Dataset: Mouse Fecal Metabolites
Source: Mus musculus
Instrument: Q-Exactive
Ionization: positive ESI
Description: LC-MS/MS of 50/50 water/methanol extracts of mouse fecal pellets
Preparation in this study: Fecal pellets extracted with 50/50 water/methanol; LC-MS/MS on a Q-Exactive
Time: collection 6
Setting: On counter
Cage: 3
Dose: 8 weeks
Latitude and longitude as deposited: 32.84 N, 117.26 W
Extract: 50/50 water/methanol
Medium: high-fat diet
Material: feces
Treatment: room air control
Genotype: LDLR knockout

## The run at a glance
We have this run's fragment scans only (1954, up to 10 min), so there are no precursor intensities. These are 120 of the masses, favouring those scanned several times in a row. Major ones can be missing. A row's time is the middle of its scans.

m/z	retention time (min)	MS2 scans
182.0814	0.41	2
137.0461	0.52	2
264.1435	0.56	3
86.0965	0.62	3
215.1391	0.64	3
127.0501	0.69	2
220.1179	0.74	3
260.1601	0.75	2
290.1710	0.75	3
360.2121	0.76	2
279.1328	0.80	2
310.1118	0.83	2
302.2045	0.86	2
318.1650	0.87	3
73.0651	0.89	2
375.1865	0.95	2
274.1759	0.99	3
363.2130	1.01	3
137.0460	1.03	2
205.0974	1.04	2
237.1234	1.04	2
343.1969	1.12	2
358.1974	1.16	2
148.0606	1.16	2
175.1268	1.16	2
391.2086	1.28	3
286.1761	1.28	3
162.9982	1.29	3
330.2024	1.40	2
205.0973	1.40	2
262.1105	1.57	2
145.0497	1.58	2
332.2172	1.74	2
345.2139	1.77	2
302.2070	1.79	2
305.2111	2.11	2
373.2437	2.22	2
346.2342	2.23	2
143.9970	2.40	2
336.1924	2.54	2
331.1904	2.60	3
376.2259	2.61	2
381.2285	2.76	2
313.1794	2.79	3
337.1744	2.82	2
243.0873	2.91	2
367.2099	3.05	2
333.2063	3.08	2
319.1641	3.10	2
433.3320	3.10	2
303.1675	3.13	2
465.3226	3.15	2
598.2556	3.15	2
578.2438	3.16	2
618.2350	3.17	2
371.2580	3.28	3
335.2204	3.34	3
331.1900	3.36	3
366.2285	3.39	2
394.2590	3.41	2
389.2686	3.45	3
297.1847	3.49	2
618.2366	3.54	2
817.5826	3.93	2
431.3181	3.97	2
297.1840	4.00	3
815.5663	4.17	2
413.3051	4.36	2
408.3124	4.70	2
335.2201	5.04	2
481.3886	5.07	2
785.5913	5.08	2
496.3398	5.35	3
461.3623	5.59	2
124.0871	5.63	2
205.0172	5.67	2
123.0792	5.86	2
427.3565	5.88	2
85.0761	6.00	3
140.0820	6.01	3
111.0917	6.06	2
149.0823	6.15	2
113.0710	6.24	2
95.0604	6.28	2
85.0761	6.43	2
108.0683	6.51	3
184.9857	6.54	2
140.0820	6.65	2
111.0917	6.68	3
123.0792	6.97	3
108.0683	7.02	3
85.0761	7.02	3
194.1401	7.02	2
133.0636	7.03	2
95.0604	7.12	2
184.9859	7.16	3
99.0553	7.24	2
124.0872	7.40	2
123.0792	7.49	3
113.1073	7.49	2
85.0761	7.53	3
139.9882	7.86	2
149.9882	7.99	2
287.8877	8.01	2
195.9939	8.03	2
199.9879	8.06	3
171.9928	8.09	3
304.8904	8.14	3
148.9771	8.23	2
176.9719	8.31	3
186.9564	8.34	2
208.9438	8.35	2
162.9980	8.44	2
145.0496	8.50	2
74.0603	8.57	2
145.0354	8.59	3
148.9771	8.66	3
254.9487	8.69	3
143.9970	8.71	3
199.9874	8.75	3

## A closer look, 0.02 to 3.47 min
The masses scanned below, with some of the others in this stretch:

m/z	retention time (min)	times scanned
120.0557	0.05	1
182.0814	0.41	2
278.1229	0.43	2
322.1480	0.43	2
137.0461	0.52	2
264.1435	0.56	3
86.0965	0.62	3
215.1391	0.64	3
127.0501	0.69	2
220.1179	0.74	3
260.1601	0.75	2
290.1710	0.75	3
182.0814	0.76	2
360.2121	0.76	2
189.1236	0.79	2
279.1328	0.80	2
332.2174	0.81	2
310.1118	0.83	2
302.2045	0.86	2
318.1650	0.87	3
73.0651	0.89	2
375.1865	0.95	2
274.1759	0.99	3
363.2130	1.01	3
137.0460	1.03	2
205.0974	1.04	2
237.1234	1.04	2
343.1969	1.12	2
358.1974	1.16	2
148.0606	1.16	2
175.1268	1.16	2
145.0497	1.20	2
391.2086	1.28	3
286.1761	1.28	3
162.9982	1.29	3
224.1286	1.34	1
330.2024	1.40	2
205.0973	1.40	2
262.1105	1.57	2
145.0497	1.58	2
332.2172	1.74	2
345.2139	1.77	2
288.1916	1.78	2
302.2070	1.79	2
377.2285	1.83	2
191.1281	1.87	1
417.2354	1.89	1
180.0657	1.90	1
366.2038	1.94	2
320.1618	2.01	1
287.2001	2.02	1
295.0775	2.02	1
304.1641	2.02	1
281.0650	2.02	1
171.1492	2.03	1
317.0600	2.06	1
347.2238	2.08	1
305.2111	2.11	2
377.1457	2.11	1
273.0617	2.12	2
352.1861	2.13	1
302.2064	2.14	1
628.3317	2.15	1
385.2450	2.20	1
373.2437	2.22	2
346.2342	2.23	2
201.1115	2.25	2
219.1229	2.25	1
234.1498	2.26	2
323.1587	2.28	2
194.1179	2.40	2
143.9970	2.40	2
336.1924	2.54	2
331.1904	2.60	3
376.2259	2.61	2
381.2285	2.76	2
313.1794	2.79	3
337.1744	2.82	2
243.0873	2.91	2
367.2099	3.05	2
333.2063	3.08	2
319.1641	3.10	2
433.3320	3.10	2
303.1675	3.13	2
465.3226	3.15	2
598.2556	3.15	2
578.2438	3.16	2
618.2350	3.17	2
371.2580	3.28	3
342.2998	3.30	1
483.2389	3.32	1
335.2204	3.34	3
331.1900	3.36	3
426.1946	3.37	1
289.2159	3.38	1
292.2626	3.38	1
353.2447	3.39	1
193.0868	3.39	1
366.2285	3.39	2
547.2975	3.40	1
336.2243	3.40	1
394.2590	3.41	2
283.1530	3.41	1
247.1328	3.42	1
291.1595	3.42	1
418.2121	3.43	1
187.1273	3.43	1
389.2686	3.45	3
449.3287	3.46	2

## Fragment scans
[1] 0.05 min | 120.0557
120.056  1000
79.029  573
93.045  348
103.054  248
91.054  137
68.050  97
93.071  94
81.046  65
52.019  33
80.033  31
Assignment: Assigned product ions: 93.045 C5H5N2+, 79.029 C4H3N2+. Composition C6H6N3+; not identified further. Confidence 1.00.

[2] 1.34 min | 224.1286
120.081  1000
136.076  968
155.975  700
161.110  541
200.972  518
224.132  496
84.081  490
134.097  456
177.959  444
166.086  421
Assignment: Assigned product ions: 136.076 C8H10NO+, 120.081 C8H10N+. Composition C12H18NO3+; not identified further. Confidence 0.92. Likely class: Carboxylic acids and derivatives.

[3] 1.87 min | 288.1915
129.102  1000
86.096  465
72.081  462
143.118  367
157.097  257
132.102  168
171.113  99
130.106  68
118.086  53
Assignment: Assigned product ions: 129.102 C6H13N2O+, 86.096 C5H12N+. Ion C13H26N3O4+, likely [M+H]+ of C13H25N3O4; structure open. Confidence 0.98.
Chance of each structure for C13H25N3O4 [M+H]+: Gly-Val-Leu, CC(C)CC(NC(=O)C(NC(=O)CN)C(C)C)C(=O)O, p=0.32; Gly-Val-Ile, CCC(C)C(NC(=O)C(NC(=O)CN)C(C)C)C(=O)O, p=0.07; something else, p=0.61

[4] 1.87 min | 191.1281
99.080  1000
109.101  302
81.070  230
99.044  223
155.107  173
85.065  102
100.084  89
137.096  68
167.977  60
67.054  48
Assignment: Assigned product ions: 155.107 C9H15O2+, 109.101 C8H13+, 99.080 C6H11O+, 99.044 C5H7O2+, 85.065 C5H9O+, 81.070 C6H9+. Ion C9H19O4+, likely [M+H]+ of C9H18O4; structure open. Confidence 0.98.

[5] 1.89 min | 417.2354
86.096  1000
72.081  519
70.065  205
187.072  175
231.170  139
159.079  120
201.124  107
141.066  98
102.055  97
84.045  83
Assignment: Peaks explained: 231.170 C11H23N2O3+, 201.124 C9H17N2O3+, 187.072 C7H11N2O4+, 86.096 C5H12N+, 72.081 C4H10N+, 70.065 C4H8N+. Ion C18H33N4O7+, likely [M+H]+ of C18H32N4O7; structure open. Confidence 0.98.

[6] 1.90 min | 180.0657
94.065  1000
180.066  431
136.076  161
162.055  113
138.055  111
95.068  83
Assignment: The precursor loses H2O (water) to 162.055, CO2 (carbon dioxide) to 136.076. [M+H]+, C9H9NO3, CC(=O)Nc1ccc(C(=O)O)cc1, 4-Acetamidobenzoic acid [level 2]

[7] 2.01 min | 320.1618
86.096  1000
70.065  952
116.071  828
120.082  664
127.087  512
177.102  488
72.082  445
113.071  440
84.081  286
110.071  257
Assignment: Ion formula probably C13H26N3O4S+. Confidence 0.76.
Chance of each structure for C13H25N3O4S [M+H]+: Gly-Met-Ile, CCC(C)C(NC(=O)C(CCSC)NC(=O)CN)C(=O)O, p=0.12; something else, p=0.88

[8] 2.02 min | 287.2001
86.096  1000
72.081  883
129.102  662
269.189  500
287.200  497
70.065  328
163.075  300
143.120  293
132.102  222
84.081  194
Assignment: Neutral losses: H2O to 269.189. By mass alone: 86.096 C5H12N+, 84.081 C5H10N+, 72.081 C4H10N+, 70.065 C4H8N+. Often a marker: 86.096 (leucine or isoleucine immonium), 84.081 (lysine or pipecolate immonium), 70.065 (proline immonium); isomers are possible.

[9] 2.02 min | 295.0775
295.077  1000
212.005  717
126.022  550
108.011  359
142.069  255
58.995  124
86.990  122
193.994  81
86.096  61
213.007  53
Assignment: Ion C10H19N2O4S2+, likely [M+H]+ of C10H18N2O4S2; structure open. Confidence 0.81. Likely class: Carboxylic acids and derivatives.
Chance of each structure for C10H18N2O4S2 [M+H]+: CCC(C)C1=NC(C(=O)NCCS(=O)(=O)O)CS1, p=0.48; something else, p=0.52

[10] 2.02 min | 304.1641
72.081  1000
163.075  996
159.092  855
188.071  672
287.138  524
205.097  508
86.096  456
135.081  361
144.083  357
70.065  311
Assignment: Neutral losses: NH3 to 287.138. Fragments: 163.075 C10H11O2+, 159.092 C10H11N2+, 72.081 C4H10N+. [M+H]+ of C16H21N3O3; a weak lead is Val-trp, CC(C)C(N)C(=O)NC(Cc1c[nH]c2ccccc12)C(=O)O or something close to it. Confidence 0.59.

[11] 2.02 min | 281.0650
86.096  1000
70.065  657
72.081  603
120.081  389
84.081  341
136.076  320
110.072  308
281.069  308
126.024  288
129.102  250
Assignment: Ion formula probably C12H10N4NaO3+. This ion alone may not settle the call.

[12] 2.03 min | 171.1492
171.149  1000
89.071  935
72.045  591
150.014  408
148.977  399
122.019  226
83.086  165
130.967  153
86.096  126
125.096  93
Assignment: Assigned product ions: 89.071 C3H9N2O+, 83.086 C6H11+, 72.045 C3H6NO+. [M+H]+ of C9H18N2O; best candidate, uncertain: 3-Cyclohexyl-1,1-dimethylurea, CN(C)C(=O)NC1CCCCC1. Confidence 0.61.
Chance of each structure for C9H18N2O [M+H]+: 3-Cyclohexyl-1,1-dimethylurea, CN(C)C(=O)NC1CCCCC1, p=0.61; something else, p=0.39

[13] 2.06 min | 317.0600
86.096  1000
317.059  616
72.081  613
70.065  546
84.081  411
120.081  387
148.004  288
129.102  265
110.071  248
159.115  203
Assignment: Comes out with scan 9, and together they fit one molecule, C10H18N2O4S2, as [M+H]+ there and [M+Na]+ here. The ion is then C10H18N2NaO4S2+.

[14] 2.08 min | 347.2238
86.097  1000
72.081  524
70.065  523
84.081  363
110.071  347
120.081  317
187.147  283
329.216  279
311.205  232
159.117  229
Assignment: By mass alone: 120.081 C8H10N+, 86.097 C5H12N+, 84.081 C5H10N+, 72.081 C4H10N+, 70.065 C4H8N+. Often a marker: 120.081 (phenylalanine immonium), 86.097 (leucine or isoleucine immonium), 84.081 (lysine or pipecolate immonium); isomers are possible.

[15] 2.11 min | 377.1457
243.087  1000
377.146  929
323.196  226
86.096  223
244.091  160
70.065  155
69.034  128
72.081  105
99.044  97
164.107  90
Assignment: C17H20N4O6, [M+H]+: Riboflavin or an isomer (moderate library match). Cc1cc2nc3c(=O)[nH]c(=O)nc-3n(CC(O)C(O)C(O)CO)c2cc1C

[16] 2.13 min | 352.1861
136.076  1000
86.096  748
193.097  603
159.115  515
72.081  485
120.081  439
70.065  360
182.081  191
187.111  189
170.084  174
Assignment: Peaks explained: 193.097 C10H13N2O2+, 136.076 C8H10NO+, 86.096 C5H12N+, 72.081 C4H10N+. Ion C17H26N3O5+, likely [M+H]+ of C17H25N3O5; structure open. Confidence 0.96.
Chance of each structure for C17H25N3O5 [M+H]+: Gly-Tyr-Ile, CCC(C)C(NC(=O)C(Cc1ccc(O)cc1)NC(=O)CN)C(=O)O, p=0.11; Gly-Tyr-Leu, CC(C)CC(NC(=O)C(Cc1ccc(O)cc1)NC(=O)CN)C(=O)O, p=0.10; something else, p=0.79

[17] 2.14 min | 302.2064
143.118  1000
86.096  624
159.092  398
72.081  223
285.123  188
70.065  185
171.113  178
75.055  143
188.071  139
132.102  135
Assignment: Assigned ions: 159.092 C10H11N2+, 143.118 C7H15N2O+, 86.096 C5H12N+. Ion C14H28N3O4+, likely [M+H]+ of C14H27N3O4; structure open. Confidence 0.93.
Chance of each structure for C14H27N3O4 [M+H]+: CC(C)CC(N)C(=O)NCC(=O)NC(CC(C)C)C(=O)O, p=0.13; Leu-Gly-Ile, CCC(C)C(NC(=O)CNC(=O)C(N)CC(C)C)C(=O)O, p=0.08; Ile-Gly-Leu, CCC(C)C(N)C(=O)NCC(=O)NC(CC(C)C)C(=O)O, p=0.07; Ile-Gly-Ile, CCC(C)C(N)C(=O)NCC(=O)NC(C(=O)O)C(C)CC, p=0.05; something else, p=0.67

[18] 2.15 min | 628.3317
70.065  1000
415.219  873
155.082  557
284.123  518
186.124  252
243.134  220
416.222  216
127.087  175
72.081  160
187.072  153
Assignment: Ion C27H46N7O10+, likely [M+H]+ of C27H45N7O10; structure open. Confidence 0.93. Likely class: Carboxylic acids and derivatives.

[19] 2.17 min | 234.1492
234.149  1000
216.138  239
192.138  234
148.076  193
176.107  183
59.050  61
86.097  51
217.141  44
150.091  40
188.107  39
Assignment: Composition C14H20NO2+; not identified further. Confidence 0.97.

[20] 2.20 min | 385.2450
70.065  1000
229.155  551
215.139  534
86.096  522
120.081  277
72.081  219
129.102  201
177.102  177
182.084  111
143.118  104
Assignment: Ion C18H33N4O5+, likely [M+H]+ of C18H32N4O5; structure open. Confidence 0.98. Likely class: Polypeptides.

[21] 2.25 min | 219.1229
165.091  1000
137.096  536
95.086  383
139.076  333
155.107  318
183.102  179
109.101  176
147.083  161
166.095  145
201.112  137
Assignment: Assigned product ions: 165.091 C10H13O2+, 139.076 C8H11O2+, 137.096 C9H13O+, 95.086 C7H11+. Ion C10H19O5+, likely [M+H]+ of C10H18O5; structure open. Confidence 0.99.
Chance of each structure for C10H18O5 [M+H]+: Hydroxysebacic acid, O=C(O)CCCCCCC(O)CC(=O)O, p=0.07; 5-Hydroxysebacate, O=C(O)CCCCC(O)CCCC(=O)O, p=0.04; something else, p=0.89

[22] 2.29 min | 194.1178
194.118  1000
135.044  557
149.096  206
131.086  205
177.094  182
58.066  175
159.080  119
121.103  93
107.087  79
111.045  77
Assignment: Composition C11H16NO2+; not identified further. Confidence 1.00.

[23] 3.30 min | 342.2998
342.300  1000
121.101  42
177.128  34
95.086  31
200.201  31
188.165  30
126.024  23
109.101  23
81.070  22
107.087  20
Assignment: Assigned ions: 177.128 C12H17O+, 121.101 C9H13+, 95.086 C7H11+. Ion formula probably C20H40NO3+. Confidence 0.73.

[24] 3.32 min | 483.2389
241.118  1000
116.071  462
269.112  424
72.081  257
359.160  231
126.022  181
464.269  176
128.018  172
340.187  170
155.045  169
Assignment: By mass alone: 155.045 C6H7N2O3+, 116.071 C5H10NO2+, 72.081 C4H10N+.

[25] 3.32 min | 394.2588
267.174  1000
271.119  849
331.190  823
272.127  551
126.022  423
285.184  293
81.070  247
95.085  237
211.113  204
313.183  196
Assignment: Ion C22H36NO5+, likely [M+NH4]+ of C22H32O5; structure open.

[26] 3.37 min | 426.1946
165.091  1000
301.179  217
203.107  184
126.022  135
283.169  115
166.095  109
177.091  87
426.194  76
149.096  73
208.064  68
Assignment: Ion C21H32NO6S+, likely [M+H]+ of C21H31NO6S; structure open. Confidence 0.83.

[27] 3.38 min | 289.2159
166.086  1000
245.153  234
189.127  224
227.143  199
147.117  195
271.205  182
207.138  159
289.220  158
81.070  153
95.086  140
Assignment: Neutral losses: H2O to 271.205. Composition C19H29O2+; not identified further. This scan alone may not settle the call. Confidence 0.92.

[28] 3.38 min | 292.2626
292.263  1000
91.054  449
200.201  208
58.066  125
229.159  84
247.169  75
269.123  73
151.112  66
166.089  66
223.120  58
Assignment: Peaks explained: 200.201 C12H26NO+, 151.112 C10H15O+, 91.054 C7H7+, 58.066 C3H8N+. Ion C19H34NO+, likely [M]+ of C19H34NO; structure open. Confidence 0.85.
Chance of each structure for C19H34NO [M]+: C[N+](C)(CCCCCCCCCCO)Cc1ccccc1 (in silico), p=0.17; something else, p=0.83

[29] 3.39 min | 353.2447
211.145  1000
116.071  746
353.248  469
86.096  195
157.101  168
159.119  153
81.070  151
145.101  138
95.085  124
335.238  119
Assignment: By mass alone: 157.101 C12H13+, 145.101 C11H13+, 116.071 C5H10NO2+, 86.096 C5H12N+, 81.070 C6H9+. Often a marker: 86.096 (leucine or isoleucine immonium); isomers are possible.

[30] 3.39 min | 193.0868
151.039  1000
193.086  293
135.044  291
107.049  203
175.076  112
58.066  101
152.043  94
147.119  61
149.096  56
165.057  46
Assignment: Composition C11H13O3+; not identified further. Confidence 1.00.

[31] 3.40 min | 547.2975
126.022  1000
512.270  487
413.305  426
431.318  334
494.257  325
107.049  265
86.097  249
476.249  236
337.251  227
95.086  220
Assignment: By mass alone: 95.086 C7H11+, 86.097 C5H12N+. Often a marker: 86.097 (leucine or isoleucine immonium); isomers are possible.

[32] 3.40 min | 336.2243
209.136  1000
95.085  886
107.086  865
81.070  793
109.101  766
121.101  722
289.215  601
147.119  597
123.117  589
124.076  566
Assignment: Composition C20H31O4+; not identified further. What was isolated is the M+1 isotope of that ion.

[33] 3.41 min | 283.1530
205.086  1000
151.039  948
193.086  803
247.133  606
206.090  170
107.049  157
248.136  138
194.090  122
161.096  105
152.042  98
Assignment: Neutral losses: 2 H2O to 247.133. Ion C15H23O5+, likely [M+H]+ of C15H22O5; structure open. Confidence 0.87.

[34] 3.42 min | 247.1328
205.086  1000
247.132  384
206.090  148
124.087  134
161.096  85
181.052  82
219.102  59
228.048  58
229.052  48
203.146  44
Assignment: Comes out with scan 33, and the two masses fit one molecule, C15H22O5, as [M+H]+ there and [M+H-2H2O]+ here. That would make the ion C15H19O3+.

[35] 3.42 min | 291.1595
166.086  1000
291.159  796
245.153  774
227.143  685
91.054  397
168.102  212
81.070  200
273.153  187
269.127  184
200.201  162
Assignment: Neutral losses: CH2O2 to 245.153, CH2O2 + H2O to 227.143. Ion C17H23O4+, likely [M+H]+ of C17H22O4; structure open. Confidence 0.71.

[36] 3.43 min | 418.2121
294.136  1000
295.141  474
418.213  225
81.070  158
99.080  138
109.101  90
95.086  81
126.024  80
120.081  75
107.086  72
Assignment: By mass alone: 120.081 C8H10N+, 109.101 C8H13+, 107.086 C8H11+, 95.086 C7H11+, 81.070 C6H9+.

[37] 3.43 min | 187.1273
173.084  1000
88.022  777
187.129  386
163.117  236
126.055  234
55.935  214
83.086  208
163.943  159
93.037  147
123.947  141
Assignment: Ion formula probably C9H19N2S+. The call may need more than this one scan. Much of the strong signal is not assigned to this ion.

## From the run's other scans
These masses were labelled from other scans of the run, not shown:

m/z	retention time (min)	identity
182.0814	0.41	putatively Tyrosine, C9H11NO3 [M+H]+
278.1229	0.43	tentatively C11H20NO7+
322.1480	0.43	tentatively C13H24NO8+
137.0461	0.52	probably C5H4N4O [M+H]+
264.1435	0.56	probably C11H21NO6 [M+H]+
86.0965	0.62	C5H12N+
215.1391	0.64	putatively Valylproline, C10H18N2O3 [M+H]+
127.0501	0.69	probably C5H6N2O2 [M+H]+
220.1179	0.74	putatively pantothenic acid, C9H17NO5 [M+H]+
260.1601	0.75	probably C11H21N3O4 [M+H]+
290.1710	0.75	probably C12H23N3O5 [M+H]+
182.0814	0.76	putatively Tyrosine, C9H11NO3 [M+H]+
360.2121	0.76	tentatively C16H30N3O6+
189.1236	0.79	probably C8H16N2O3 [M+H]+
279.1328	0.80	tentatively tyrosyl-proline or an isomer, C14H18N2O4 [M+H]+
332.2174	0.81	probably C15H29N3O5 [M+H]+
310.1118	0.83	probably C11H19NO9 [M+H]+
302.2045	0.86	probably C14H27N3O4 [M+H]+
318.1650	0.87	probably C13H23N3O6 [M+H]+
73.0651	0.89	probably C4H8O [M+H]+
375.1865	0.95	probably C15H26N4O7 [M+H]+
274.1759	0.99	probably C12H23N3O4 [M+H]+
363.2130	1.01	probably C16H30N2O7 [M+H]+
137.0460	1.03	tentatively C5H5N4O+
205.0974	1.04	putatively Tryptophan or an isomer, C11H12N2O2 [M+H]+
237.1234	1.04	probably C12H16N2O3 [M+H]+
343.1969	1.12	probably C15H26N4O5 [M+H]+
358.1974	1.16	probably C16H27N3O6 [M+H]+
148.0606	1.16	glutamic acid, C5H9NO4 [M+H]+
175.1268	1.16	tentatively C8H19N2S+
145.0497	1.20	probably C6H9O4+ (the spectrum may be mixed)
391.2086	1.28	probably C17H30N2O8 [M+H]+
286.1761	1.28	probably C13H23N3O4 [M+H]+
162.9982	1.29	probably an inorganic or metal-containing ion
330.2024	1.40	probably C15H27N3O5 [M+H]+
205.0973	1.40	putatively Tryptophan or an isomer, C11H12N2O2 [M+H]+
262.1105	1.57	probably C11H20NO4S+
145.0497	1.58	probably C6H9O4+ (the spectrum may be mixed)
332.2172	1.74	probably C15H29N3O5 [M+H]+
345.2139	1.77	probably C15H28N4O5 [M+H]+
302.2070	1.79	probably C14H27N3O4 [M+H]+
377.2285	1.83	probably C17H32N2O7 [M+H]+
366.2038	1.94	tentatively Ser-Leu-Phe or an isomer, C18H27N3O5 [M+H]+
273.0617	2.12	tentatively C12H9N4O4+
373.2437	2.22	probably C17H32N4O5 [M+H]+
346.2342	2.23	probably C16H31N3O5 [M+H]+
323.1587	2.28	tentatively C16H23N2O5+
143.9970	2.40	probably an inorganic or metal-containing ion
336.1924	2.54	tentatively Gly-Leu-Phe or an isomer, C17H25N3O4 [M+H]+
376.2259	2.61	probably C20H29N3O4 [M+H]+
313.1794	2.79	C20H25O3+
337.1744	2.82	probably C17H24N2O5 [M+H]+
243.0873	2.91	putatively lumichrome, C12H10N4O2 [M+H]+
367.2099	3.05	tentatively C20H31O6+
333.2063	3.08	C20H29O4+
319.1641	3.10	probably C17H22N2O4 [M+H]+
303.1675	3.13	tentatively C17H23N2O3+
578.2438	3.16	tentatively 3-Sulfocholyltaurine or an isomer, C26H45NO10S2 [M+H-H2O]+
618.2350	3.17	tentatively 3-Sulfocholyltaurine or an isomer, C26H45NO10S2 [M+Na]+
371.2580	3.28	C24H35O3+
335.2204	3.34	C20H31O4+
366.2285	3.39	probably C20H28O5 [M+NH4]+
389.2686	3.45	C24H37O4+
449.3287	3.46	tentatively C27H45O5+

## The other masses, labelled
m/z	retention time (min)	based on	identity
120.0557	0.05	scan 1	C6H6N3+
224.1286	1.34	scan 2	C12H18NO3+
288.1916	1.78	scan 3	probably C13H25N3O4 [M+H]+
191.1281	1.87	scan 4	probably C9H18O4 [M+H]+
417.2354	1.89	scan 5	probably C18H32N4O7 [M+H]+
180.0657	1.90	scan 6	putatively 4-Acetamidobenzoic acid, C9H9NO3 [M+H]+
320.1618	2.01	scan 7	tentatively C13H26N3O4S+
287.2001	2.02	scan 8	no label
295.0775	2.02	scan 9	probably C10H18N2O4S2 [M+H]+
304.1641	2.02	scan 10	tentatively Val-trp or an isomer, C16H21N3O3 [M+H]+
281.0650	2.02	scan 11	tentatively C12H10N4NaO3+
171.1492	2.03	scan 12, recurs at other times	tentatively 3-Cyclohexyl-1,1-dimethylurea, C9H18N2O [M+H]+ (perhaps background, or a peak's tail)
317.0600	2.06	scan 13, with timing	probably [M+Na]+ of the molecule that gives 295.0775 (C10H18N2O4S2)
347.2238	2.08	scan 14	no label
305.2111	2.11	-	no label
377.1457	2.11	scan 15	tentatively Riboflavin or an isomer, C17H20N4O6 [M+H]+
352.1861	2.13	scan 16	probably C17H25N3O5 [M+H]+
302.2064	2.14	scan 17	probably C14H27N3O4 [M+H]+
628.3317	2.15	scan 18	probably C27H45N7O10 [M+H]+
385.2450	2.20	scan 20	probably C18H32N4O5 [M+H]+
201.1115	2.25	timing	probably [M+H-H2O]+ of the molecule that gives 219.1229 (C10H18O5)
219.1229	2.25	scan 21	probably C10H18O5 [M+H]+
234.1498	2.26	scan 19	C14H20NO2+
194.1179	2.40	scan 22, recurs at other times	C11H16NO2+ (perhaps background, or a peak's tail)
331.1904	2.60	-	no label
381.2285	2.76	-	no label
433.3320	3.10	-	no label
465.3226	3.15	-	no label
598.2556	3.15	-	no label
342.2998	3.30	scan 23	tentatively C20H40NO3+
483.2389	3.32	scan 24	no label
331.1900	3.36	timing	probably [M+H-H2O]+ of the molecule that gives 366.2285 (C20H28O5)
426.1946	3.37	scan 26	probably C21H31NO6S [M+H]+
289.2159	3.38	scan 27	probably C19H29O2+
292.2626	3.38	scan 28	probably C19H34NO [M]+
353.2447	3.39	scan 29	no label
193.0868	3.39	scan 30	C11H13O3+
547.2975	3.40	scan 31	no label
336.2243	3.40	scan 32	perhaps an isotope peak of C20H31O4+
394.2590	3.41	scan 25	probably C22H32O5 [M+NH4]+
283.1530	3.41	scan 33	probably C15H22O5 [M+H]+
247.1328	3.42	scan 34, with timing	probably [M+H-2H2O]+ of the molecule that gives 283.1530 (C15H22O5)
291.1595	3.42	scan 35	probably C17H22O4 [M+H]+
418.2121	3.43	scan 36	no label
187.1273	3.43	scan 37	tentatively C9H19N2S+ (the spectrum may be mixed)

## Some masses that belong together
- At 2.02 min, 2 masses probably come from one molecule, C10H18N2O4S2: 295.0775 [M+H]+ and 317.0600 [M+Na]+.
- At 2.25 min, 2 masses probably come from one molecule, C10H18O5: 219.1229 [M+H]+ and 201.1115 [M+H-H2O]+.
- At 3.39 min, 2 masses probably come from one molecule, C20H28O5: 366.2285 [M+NH4]+ and 331.1900 [M+H-H2O]+.
- At 3.41 min, 2 masses probably come from one molecule, C15H22O5: 283.1530 [M+H]+ and 247.1328 [M+H-2H2O]+.